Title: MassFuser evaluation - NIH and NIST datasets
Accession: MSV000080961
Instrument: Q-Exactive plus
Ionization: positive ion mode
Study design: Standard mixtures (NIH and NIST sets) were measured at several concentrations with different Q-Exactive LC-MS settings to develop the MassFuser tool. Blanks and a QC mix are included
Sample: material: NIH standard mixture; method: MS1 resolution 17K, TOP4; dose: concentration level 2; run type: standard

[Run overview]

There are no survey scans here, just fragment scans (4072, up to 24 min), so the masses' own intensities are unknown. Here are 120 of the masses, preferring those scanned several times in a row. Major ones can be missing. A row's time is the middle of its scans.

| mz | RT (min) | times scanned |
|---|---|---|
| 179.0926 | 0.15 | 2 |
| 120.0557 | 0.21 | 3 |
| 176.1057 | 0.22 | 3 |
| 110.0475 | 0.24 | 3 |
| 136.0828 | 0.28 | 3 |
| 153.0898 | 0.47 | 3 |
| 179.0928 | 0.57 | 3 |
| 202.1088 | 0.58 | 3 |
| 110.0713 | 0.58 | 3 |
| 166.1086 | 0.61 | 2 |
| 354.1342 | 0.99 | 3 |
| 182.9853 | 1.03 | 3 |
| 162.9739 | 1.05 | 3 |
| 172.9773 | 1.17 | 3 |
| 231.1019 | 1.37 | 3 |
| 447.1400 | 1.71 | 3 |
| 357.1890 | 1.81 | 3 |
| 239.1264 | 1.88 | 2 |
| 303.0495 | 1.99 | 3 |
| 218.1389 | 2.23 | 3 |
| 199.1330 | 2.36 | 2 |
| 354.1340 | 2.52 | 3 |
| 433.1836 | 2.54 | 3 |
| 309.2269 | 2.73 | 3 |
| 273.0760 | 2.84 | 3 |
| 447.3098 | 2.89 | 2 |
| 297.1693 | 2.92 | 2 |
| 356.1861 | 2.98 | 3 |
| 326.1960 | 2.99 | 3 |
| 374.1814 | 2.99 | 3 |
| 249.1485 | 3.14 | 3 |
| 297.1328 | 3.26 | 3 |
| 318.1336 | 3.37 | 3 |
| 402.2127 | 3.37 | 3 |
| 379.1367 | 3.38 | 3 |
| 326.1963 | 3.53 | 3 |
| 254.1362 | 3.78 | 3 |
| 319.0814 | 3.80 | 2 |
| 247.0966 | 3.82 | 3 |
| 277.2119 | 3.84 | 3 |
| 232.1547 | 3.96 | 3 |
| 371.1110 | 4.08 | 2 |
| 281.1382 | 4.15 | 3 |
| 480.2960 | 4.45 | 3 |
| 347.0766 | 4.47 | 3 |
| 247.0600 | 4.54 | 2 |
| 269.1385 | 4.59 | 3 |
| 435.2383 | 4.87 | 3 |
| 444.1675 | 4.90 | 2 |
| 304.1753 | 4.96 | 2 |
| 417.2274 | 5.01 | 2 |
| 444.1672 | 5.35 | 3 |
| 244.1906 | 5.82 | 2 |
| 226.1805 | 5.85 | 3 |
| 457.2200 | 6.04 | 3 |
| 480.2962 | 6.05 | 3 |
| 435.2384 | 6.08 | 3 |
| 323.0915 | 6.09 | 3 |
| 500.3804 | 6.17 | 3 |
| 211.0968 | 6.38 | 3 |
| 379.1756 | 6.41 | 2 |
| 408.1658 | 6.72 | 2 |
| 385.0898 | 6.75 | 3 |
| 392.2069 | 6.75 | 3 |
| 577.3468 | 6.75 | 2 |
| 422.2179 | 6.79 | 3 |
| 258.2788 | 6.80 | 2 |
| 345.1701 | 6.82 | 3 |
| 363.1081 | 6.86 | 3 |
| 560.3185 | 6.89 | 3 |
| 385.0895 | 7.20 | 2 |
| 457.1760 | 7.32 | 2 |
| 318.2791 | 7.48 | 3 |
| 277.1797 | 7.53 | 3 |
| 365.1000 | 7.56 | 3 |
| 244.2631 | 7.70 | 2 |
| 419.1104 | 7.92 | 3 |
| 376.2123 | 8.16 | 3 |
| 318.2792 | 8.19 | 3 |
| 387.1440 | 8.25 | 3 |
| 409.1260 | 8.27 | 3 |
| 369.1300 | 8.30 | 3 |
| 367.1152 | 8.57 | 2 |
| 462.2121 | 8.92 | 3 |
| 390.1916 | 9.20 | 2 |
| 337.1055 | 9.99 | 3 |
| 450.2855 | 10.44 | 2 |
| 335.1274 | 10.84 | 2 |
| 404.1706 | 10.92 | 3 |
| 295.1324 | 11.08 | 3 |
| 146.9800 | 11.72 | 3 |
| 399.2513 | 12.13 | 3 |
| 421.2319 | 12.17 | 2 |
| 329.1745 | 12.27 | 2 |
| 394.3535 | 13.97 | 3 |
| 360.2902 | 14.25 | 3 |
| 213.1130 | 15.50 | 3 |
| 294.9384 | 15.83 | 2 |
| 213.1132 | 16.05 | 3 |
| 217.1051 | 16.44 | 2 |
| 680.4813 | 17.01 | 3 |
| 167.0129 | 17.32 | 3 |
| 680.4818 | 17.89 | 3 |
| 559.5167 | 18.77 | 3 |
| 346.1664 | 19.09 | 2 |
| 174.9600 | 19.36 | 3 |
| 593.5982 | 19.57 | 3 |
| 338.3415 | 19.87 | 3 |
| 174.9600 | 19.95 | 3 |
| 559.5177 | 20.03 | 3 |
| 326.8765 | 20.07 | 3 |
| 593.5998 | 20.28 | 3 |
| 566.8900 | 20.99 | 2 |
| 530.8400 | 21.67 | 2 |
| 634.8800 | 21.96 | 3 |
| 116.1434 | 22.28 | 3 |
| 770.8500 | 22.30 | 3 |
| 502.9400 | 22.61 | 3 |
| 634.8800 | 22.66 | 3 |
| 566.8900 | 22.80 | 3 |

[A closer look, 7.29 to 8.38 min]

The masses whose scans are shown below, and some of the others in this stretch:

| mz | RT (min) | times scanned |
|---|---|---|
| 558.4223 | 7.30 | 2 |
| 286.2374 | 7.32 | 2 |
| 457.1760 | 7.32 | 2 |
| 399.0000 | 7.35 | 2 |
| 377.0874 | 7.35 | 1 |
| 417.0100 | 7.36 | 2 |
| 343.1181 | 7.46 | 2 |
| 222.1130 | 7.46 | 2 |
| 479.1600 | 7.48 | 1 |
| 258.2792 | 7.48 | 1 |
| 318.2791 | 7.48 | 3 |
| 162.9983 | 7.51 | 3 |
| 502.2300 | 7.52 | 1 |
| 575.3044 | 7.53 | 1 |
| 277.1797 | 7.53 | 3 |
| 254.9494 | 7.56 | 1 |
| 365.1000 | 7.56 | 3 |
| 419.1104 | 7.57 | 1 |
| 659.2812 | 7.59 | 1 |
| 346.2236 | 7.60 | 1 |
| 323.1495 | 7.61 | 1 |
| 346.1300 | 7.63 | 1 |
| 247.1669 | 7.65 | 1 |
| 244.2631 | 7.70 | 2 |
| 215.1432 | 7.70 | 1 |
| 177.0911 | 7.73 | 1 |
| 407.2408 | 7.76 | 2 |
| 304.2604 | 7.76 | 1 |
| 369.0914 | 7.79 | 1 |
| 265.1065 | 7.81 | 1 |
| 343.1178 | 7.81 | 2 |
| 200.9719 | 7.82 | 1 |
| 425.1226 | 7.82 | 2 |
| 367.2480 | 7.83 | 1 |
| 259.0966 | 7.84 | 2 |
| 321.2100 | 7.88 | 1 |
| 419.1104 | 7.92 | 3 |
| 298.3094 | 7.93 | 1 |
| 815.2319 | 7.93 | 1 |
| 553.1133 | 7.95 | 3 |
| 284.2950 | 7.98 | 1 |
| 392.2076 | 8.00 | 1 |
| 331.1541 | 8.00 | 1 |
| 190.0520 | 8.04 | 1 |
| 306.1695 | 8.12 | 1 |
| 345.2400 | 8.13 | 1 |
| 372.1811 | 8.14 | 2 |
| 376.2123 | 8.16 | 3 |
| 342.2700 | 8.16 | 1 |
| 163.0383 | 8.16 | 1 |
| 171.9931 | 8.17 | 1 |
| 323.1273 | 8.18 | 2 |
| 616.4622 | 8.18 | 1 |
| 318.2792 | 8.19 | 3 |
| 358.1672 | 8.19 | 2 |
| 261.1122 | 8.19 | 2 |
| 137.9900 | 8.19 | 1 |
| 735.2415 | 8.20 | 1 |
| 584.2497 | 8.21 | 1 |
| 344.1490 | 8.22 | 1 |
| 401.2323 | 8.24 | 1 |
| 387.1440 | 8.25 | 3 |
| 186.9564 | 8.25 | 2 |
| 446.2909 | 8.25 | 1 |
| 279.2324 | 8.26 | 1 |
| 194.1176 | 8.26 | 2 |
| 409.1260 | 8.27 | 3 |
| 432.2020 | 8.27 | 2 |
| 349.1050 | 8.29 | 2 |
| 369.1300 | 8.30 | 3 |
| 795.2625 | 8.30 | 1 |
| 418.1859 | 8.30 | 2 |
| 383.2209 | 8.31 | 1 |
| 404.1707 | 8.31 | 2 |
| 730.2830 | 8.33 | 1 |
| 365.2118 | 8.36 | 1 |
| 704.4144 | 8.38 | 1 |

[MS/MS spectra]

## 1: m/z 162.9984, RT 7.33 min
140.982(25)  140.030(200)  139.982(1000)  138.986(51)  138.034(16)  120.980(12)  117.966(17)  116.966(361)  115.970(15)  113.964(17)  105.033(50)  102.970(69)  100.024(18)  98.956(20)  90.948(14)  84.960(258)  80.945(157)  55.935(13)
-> Reads as inorganic or metal-containing ion.

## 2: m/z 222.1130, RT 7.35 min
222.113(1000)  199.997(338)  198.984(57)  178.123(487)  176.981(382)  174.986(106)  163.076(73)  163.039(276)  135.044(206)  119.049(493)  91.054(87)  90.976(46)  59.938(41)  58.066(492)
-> Ion formula probably C12H16NO3+.
Peak assignments:
  222.113: precursor
  178.123: C11H16NO+ (CO2 lost)
  163.076: C10H11O2+ (C2H5NO lost)
  163.039: C9H7O3+ (C3H9N lost)
  135.044: C8H7O2+ (C4H9NO lost)
  119.049: C8H7O+ (C4H9NO2 lost)
  91.054: C7H7+ (C5H9NO3 lost)
  58.066: C3H8N+ (C9H8O3 lost)

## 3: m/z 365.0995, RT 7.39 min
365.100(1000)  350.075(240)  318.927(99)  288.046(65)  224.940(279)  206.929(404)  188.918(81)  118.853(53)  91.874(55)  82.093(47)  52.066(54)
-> Ion formula C19H18NaO6+; adduct and structure open. A better scan would help confirm this.

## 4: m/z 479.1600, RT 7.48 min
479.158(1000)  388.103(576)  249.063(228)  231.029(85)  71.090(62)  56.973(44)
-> Ion formula probably C27H24N2NaO5+. A better scan would help confirm this.
Peak assignments:
  479.158: precursor
  249.063: C13H10N2NaO2+
  231.029: C12H7O5+

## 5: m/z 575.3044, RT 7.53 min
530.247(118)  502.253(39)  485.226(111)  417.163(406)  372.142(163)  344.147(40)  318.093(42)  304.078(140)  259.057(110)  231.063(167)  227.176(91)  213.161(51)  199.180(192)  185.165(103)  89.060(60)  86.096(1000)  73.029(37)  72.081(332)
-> Precursor loses C2H7N to 530.247. Small ions: 89.060 C4H9O2+, 86.096 C5H12N+, 72.081 C4H10N+. Formula: undetermined. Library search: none.

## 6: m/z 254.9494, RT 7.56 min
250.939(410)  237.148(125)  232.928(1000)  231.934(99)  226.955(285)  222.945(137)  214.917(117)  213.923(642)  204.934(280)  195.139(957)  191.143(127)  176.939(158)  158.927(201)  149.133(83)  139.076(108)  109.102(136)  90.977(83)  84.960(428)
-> Reads as inorganic or metal-containing ion.

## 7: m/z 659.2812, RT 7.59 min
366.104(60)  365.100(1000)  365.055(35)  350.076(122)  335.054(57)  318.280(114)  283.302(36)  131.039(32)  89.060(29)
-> Tentative formulas, best first: C33H43N2O12+, score 0.10. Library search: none.

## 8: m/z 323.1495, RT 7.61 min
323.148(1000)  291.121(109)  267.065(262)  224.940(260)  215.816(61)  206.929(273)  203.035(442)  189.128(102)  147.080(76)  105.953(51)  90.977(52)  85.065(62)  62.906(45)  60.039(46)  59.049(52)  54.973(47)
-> Small ions: 85.065 C5H9O+, 59.049 C3H7O+. Formula: undetermined. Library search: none.

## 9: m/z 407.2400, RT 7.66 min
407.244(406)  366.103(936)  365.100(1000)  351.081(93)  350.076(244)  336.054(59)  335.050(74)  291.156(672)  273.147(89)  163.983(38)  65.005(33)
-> Ion formula probably C21H36NaO6+. A better scan would help confirm this. Much of the strong signal is not assigned to this ion.

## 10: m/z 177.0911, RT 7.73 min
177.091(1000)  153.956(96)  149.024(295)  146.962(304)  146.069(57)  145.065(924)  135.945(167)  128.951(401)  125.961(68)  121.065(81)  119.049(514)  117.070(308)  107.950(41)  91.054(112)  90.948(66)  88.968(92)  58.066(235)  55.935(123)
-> Ion formula probably C11H13O2+. May be an in-source fragment.
Peak assignments:
  177.091: precursor
  145.065: C10H9O+ (CH4O lost)
  121.065: C8H9O+ (C3H4O lost)
  119.049: C8H7O+ (C3H6O lost)
  117.070: C9H9+ (C2H4O2 lost)
  91.054: C7H7+ (C4H6O2 lost)

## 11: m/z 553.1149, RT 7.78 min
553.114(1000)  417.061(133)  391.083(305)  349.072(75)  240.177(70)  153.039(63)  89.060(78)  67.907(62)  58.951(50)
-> Ion formula probably C31H21O10+. A better scan would help confirm this.
Peak assignments:
  553.114: precursor
  417.061: C23H13O8+ (C8H8O2 lost)
  391.083: C22H15O7+ (C9H6O3 lost)
  349.072: C20H13O6+
Ranked candidates for C31H20O10 [M+H]+:
  Sequoiaflavone, COc1cc(O)c2c(=O)cc(-c3ccc(O)c(-c4c(O)cc(O)c5c(=O)cc(-c6ccc(O)cc6)oc45)c3)oc2c1 0.14
  COc1c(-c2c(O)cc(O)c3c(=O)cc(-c4ccc(O)cc4)oc23)c(O)cc2oc(-c3ccc(O)cc3)cc(=O)c12 0.07
  COc1ccc(-c2cc(O)c3c(=O)cc(O)cc-3o2)cc1-c1c(O)cc(O)c2c(=O)cc(-c3ccc(O)cc3)oc12 0.05
  COc1cc(O)c2c(=O)cc(-c3ccc(O)cc3)oc2c1-c1c(-c2ccc(O)cc2)oc2cc(O)cc(O)c2c1=O 0.03
  COc1cc(O)c2c(=O)cc(-c3ccc(O)cc3)oc2c1-c1cc(-c2cc(O)c3c(=O)cc(O)cc-3o2)ccc1O 0.03
  none of these 0.68

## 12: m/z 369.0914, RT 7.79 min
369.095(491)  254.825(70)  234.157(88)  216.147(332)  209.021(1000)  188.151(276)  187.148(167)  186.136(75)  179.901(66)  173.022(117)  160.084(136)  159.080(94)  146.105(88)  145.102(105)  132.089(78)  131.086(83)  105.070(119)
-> Small ions: 145.102 C11H13+, 131.086 C10H11+, 105.070 C8H9+. Formula: undetermined. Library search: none.

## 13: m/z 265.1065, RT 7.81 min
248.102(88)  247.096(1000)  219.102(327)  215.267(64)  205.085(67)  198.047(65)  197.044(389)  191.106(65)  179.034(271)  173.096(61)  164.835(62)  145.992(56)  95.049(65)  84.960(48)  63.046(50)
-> Ion C14H17O5+, likely [M+H]+ of C14H16O5; structure open.
Peak assignments:
  247.096: C14H15O4+ (H2O lost)
  219.102: C13H15O3+ (CH2O2 lost)
  205.085: C12H13O3+ (C2H4O2 lost)
  197.044: C9H9O5+ (C5H8 lost)
  191.106: C12H15O2+ (C2H2O3 lost)
  179.034: C9H7O4+ (C5H10O lost)
  173.096: C12H13O+ (C2H4O4 lost)
  95.049: C6H7O+ (C8H10O4 lost)
Ranked candidates for C14H16O5 [M+H]+:
  Oxosorbicillinol (tautomer), CC=CC=CC(O)=C1C(=O)C(C)(O)C(=O)C(C)=C1O 0.20
  none of these 0.80

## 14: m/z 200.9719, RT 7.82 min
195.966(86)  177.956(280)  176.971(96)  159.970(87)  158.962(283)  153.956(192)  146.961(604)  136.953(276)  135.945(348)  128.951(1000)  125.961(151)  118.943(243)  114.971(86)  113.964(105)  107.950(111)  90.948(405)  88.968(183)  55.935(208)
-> Reads as inorganic or metal-containing ion.

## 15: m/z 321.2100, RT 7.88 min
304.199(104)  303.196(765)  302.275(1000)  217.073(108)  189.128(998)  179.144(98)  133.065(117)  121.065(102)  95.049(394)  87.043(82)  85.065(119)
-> Small ions: 95.049 C6H7O+, 85.065 C5H9O+. Formula: undetermined. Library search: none.

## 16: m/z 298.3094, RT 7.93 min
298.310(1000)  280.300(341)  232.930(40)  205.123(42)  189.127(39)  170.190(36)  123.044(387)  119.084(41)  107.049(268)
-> Precursor loses H2O to 280.300. Small ions: 170.190 C11H24N+. Formula: undetermined. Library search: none.

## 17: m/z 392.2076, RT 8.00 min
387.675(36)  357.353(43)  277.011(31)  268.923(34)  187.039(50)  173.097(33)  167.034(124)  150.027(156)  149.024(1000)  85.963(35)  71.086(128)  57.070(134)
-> Ion formula probably C21H30NO6+. This spectrum alone may not be enough to confirm it.
Peak assignments:
  187.039: C11H7O3+
  167.034: C8H7O4+
  149.024: C8H5O3+
  71.086: C5H11+
  57.070: C4H9+

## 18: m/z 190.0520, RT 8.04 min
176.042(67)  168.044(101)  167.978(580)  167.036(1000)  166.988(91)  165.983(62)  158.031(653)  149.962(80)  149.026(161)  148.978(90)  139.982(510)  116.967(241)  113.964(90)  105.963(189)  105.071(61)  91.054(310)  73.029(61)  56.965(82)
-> Small ions: 91.054 C7H7+, 73.029 C3H5O2+. Formula: undetermined. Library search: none.

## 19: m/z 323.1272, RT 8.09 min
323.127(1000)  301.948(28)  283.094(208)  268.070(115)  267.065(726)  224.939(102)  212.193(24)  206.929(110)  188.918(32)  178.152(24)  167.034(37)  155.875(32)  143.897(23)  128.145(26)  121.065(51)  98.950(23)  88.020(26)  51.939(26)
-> Ion formula probably C20H19O4+.
Peak assignments:
  323.127: precursor
  267.065: C16H11O4+ (C4H8 lost)
  167.034: C8H7O4+ (C12H12 lost)
  121.065: C8H9O+

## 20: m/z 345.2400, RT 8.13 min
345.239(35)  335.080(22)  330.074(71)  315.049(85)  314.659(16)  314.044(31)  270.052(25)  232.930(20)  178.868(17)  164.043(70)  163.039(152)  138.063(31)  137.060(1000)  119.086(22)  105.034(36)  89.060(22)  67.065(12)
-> Tentative formulas, best first: C17H33N2O5+, score 0.14. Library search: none.

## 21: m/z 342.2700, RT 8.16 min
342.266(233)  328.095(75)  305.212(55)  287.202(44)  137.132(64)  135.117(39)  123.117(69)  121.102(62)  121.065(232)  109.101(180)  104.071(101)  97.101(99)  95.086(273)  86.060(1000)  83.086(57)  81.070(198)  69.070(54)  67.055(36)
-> Small ions: 137.132 C10H17+, 123.117 C9H15+, 121.102 C9H13+, 109.101 C8H13+, 104.071 C4H10NO2+, 97.101 C7H13+, 95.086 C7H11+, 86.060 C4H8NO+, 83.086 C6H11+, 81.070 C6H9+, 69.070 C5H9+. Formula: undetermined. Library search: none.

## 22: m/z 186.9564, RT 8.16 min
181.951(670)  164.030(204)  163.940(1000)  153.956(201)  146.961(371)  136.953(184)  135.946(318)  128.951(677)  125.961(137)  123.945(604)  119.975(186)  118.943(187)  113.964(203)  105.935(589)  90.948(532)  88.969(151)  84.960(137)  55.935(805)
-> Reads as inorganic or metal-containing ion.

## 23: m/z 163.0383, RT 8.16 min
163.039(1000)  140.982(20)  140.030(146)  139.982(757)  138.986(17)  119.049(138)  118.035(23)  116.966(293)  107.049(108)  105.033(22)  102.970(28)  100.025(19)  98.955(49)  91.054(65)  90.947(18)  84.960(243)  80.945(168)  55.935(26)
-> Ion formula probably C9H7O3+. Much of the strong signal is not assigned to this ion.

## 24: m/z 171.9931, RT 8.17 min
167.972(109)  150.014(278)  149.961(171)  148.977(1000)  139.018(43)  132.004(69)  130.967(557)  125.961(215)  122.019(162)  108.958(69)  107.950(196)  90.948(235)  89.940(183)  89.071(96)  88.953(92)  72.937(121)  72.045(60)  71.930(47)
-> Reads as inorganic or metal-containing ion.

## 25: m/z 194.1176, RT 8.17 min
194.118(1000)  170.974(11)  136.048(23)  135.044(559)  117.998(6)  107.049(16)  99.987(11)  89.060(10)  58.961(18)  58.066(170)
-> [M]+ of C11H16NO2; best candidate, uncertain: (4-carboxyphenyl)methyl-trimethylazanium, C[N+](C)(C)Cc1ccc(C(=O)O)cc1.
Peak assignments:
  194.118: precursor
  135.044: C8H7O2+ (C3H9N lost)
  58.066: C3H8N+ (C8H8O2 lost)
Ranked candidates for C11H16NO2 [M]+:
  (4-carboxyphenyl)methyl-trimethylazanium, C[N+](C)(C)Cc1ccc(C(=O)O)cc1 0.58
  (3-carboxyphenyl)methyl-trimethylazanium, C[N+](C)(C)Cc1cccc(C(=O)O)c1 0.06
  none of these 0.36

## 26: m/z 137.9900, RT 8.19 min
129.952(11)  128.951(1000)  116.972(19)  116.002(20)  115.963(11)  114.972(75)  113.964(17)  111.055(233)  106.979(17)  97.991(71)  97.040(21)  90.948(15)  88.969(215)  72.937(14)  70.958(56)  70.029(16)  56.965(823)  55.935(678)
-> Reads as inorganic or metal-containing ion.

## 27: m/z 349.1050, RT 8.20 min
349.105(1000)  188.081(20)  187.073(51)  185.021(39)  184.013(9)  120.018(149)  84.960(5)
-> [M+Na]+ of 7-[(E)-3-methyl-4-(4-methyl-5-oxo-2H-furan-2-yl)but-2-enoxy]chromen-2-one (C19H18O5); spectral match. c1cc2ccc(OCC=C(C)CC3C=C(C)C(=O)O3)cc2oc1=O.
Peak assignments:
  349.105: precursor
  188.081: C10H13NaO2+•
  187.073: C10H12NaO2+ (C9H6O3 lost)
  185.021: C9H6NaO3+ (C10H12O2 lost)

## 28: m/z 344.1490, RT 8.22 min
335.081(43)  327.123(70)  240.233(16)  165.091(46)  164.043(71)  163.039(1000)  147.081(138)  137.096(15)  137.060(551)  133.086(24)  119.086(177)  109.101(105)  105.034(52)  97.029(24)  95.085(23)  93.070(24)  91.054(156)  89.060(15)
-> Appears at about the same time as scan 27, and the two masses fit one molecule, C19H18O5, as [M+Na]+ there and [M+NH4]+ here. From this scan alone: [M+NH4]+ of C19H18O5; best candidate, uncertain: CC(=CCOc1ccc2ccc(=O)oc2c1)CC1C=C(C)C(=O)O1.
Peak assignments:
  327.123: C19H19O5+ (NH3 lost)
  165.091: C10H13O2+ (C9H9NO3 lost)
  163.039: C9H7O3+ (C10H15NO2 lost)
  147.081: C10H11O+ (C9H11NO4 lost)
  137.060: C8H9O2+
  119.086: C9H11+
  109.101: C8H13+
  105.034: C7H5O+
  91.054: C7H7+
Ranked candidates for C19H18O5 [M+NH4]+:
  CC(=CCOc1ccc2ccc(=O)oc2c1)CC1C=C(C)C(=O)O1 0.56
  Geiparvarin, CC(=CCOc1ccc2ccc(=O)oc2c1)C1=CC(=O)C(C)(C)O1 0.16
  CC(=CCOc1ccc2ccc(=O)oc2c1)C(=O)C#CC(C)(C)O 0.05
  none of these 0.23

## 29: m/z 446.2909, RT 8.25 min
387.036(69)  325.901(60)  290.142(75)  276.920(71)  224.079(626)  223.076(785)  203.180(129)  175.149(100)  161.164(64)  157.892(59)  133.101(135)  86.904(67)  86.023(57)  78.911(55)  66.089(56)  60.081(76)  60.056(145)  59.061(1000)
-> Small ions: 133.101 C10H13+, 86.023 C3H4NO2+, 60.081 C3H10N+, 59.061 C2H7N2+. Formula: undetermined. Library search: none.

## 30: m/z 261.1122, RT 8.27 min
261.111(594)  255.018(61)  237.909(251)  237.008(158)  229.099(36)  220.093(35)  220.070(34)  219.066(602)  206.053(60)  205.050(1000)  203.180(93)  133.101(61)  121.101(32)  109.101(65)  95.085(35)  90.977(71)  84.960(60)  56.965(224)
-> Precursor loses C3H6 to 219.066, C4H8 to 205.050. Small ions: 133.101 C10H13+, 109.101 C8H13+. Tentative formulas, best first: C15H17O4+, score 0.39. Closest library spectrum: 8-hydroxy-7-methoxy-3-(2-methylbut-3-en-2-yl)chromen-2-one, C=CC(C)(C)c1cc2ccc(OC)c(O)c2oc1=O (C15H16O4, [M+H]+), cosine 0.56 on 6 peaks; too weak to name it.

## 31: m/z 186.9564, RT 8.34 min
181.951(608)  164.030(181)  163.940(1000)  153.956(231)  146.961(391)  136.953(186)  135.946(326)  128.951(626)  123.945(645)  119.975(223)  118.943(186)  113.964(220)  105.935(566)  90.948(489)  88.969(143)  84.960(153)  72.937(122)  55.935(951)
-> Reads as inorganic or metal-containing ion.

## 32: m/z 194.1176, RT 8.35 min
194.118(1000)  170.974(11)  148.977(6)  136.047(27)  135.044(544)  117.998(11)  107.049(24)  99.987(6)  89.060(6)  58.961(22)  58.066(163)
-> [M]+ of C11H16NO2; best candidate, uncertain: (4-carboxyphenyl)methyl-trimethylazanium, C[N+](C)(C)Cc1ccc(C(=O)O)cc1.
Peak assignments:
  194.118: precursor
  135.044: C8H7O2+ (C3H9N lost)
  107.049: C7H7O+ (C4H9NO lost)
  58.066: C3H8N+ (C8H8O2 lost)
Ranked candidates for C11H16NO2 [M]+:
  (4-carboxyphenyl)methyl-trimethylazanium, C[N+](C)(C)Cc1ccc(C(=O)O)cc1 0.57
  (3-carboxyphenyl)methyl-trimethylazanium, C[N+](C)(C)Cc1cccc(C(=O)O)c1 0.06
  none of these 0.37

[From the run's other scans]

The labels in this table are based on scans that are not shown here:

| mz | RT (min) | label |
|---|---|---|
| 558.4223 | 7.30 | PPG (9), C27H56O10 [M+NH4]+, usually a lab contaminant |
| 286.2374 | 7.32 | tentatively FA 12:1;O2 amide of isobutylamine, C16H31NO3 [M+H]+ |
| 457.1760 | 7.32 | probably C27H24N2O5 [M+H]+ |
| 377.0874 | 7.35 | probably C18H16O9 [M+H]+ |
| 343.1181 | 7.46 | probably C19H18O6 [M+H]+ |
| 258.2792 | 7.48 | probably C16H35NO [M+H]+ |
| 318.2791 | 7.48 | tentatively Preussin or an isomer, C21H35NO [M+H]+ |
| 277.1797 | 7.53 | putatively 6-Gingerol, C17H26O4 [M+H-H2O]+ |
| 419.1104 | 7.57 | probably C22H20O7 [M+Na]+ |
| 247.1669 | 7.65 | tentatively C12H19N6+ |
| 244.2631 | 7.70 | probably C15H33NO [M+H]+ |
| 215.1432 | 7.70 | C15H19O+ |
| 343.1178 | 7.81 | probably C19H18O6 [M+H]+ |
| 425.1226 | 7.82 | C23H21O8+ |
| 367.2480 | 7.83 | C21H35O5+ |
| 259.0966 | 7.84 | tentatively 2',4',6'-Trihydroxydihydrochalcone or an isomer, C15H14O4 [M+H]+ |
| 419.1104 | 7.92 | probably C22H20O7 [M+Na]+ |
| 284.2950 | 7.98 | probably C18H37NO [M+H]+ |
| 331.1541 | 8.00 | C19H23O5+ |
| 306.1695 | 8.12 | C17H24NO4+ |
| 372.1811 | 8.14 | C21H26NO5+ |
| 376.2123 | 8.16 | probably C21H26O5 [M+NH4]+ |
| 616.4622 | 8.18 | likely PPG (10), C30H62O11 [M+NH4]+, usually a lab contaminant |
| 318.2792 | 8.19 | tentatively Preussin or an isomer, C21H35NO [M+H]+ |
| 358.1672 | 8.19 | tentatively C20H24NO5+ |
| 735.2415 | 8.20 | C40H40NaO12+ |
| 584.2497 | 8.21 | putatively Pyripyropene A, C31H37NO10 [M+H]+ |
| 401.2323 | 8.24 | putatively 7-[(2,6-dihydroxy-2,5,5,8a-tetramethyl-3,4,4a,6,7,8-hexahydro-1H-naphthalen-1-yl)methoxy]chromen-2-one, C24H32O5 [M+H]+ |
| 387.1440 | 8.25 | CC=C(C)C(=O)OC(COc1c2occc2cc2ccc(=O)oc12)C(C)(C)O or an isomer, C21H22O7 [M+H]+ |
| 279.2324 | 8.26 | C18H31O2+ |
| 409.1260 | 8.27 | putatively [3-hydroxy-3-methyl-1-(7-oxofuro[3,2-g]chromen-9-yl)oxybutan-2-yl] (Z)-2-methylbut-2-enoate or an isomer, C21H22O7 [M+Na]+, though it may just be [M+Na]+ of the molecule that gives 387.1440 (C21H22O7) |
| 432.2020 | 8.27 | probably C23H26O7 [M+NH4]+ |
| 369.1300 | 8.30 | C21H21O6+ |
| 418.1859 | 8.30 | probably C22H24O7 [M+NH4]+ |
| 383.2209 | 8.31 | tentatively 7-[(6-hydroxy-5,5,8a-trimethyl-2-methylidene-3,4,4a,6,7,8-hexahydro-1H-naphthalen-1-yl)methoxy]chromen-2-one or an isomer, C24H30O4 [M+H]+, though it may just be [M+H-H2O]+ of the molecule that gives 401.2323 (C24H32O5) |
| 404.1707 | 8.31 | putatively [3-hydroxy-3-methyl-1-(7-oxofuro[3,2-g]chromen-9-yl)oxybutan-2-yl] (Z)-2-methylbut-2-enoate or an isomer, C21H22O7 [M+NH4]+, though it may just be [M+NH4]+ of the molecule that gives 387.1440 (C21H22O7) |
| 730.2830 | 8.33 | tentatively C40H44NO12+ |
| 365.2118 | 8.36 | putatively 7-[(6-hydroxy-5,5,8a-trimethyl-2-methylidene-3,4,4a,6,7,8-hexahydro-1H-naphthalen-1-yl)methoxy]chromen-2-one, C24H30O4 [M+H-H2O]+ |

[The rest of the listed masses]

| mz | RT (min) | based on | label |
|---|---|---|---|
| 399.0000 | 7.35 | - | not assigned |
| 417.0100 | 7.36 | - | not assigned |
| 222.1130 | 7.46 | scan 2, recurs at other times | tentatively C12H16NO3+ (perhaps background, or a peak's tail) |
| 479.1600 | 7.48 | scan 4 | tentatively C27H24N2NaO5+ |
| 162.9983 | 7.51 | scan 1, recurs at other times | probably an inorganic or metal-containing ion (perhaps background, or a peak's tail) |
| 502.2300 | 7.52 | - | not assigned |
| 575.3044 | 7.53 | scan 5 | not assigned |
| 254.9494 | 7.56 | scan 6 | probably an inorganic or metal-containing ion |
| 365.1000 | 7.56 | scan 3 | probably C19H18NaO6+ |
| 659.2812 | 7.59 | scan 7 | not assigned |
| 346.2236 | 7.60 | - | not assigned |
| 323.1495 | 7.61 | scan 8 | not assigned |
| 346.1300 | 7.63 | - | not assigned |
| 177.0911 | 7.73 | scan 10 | tentatively C11H13O2+ |
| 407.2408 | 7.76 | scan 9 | tentatively C21H36NaO6+ (the spectrum may be mixed) |
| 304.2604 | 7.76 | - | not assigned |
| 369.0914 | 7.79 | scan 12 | not assigned |
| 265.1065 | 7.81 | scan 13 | probably C14H16O5 [M+H]+ |
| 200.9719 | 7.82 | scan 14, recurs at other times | probably an inorganic or metal-containing ion (perhaps background, or a peak's tail) |
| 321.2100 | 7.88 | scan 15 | not assigned |
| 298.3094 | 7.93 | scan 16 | not assigned |
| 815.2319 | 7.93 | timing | probably [2M+Na]+ of the molecule that gives 419.1104 (C22H20O7) |
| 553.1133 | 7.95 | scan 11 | tentatively C31H21O10+ |
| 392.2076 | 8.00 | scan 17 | tentatively C21H30NO6+ |
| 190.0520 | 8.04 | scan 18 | not assigned |
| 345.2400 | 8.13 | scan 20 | not assigned |
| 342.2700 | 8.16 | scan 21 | not assigned |
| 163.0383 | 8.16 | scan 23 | tentatively C9H7O3+ (the spectrum may be mixed) |
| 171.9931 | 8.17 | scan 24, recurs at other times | probably an inorganic or metal-containing ion (perhaps background, or a peak's tail) |
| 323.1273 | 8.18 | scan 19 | tentatively C20H19O4+ |
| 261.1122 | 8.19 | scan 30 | not assigned |
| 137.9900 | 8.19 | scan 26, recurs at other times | probably an inorganic or metal-containing ion (perhaps background, or a peak's tail) |
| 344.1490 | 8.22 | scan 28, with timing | tentatively CC(=CCOc1ccc2ccc(=O)oc2c1)CC1C=C(C)C(=O)O1, C19H18O5 [M+NH4]+, though it may just be [M+NH4]+ of the molecule that gives 349.1050 (C19H18O5) |
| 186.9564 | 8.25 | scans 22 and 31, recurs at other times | probably an inorganic or metal-containing ion (perhaps background, or a peak's tail) |
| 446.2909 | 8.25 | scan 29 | not assigned |
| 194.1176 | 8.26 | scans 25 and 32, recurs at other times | tentatively (4-carboxyphenyl)methyl-trimethylazanium, C11H16NO2 [M]+, usually a lab contaminant (perhaps background, or a peak's tail) |
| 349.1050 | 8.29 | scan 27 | putatively 7-[(E)-3-methyl-4-(4-methyl-5-oxo-2H-furan-2-yl)but-2-enoxy]chromen-2-one, C19H18O5 [M+Na]+ |
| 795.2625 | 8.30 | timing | probably [2M+Na]+ of the molecule that gives 387.1440 (C21H22O7) |
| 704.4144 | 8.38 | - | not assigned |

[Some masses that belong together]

- At 7.92 min, 2 masses probably come from one molecule, C22H20O7: 419.1104 [M+Na]+ and 815.2319 [2M+Na]+.
- At 8.25 min, 2 masses probably come from one molecule, CC=C(C)C(=O)OC(COc1c2occc2cc2ccc(=O)oc12)C(C)(C)O or an isomer (C21H22O7): 387.1440 [M+H]+ and 795.2625 [2M+Na]+.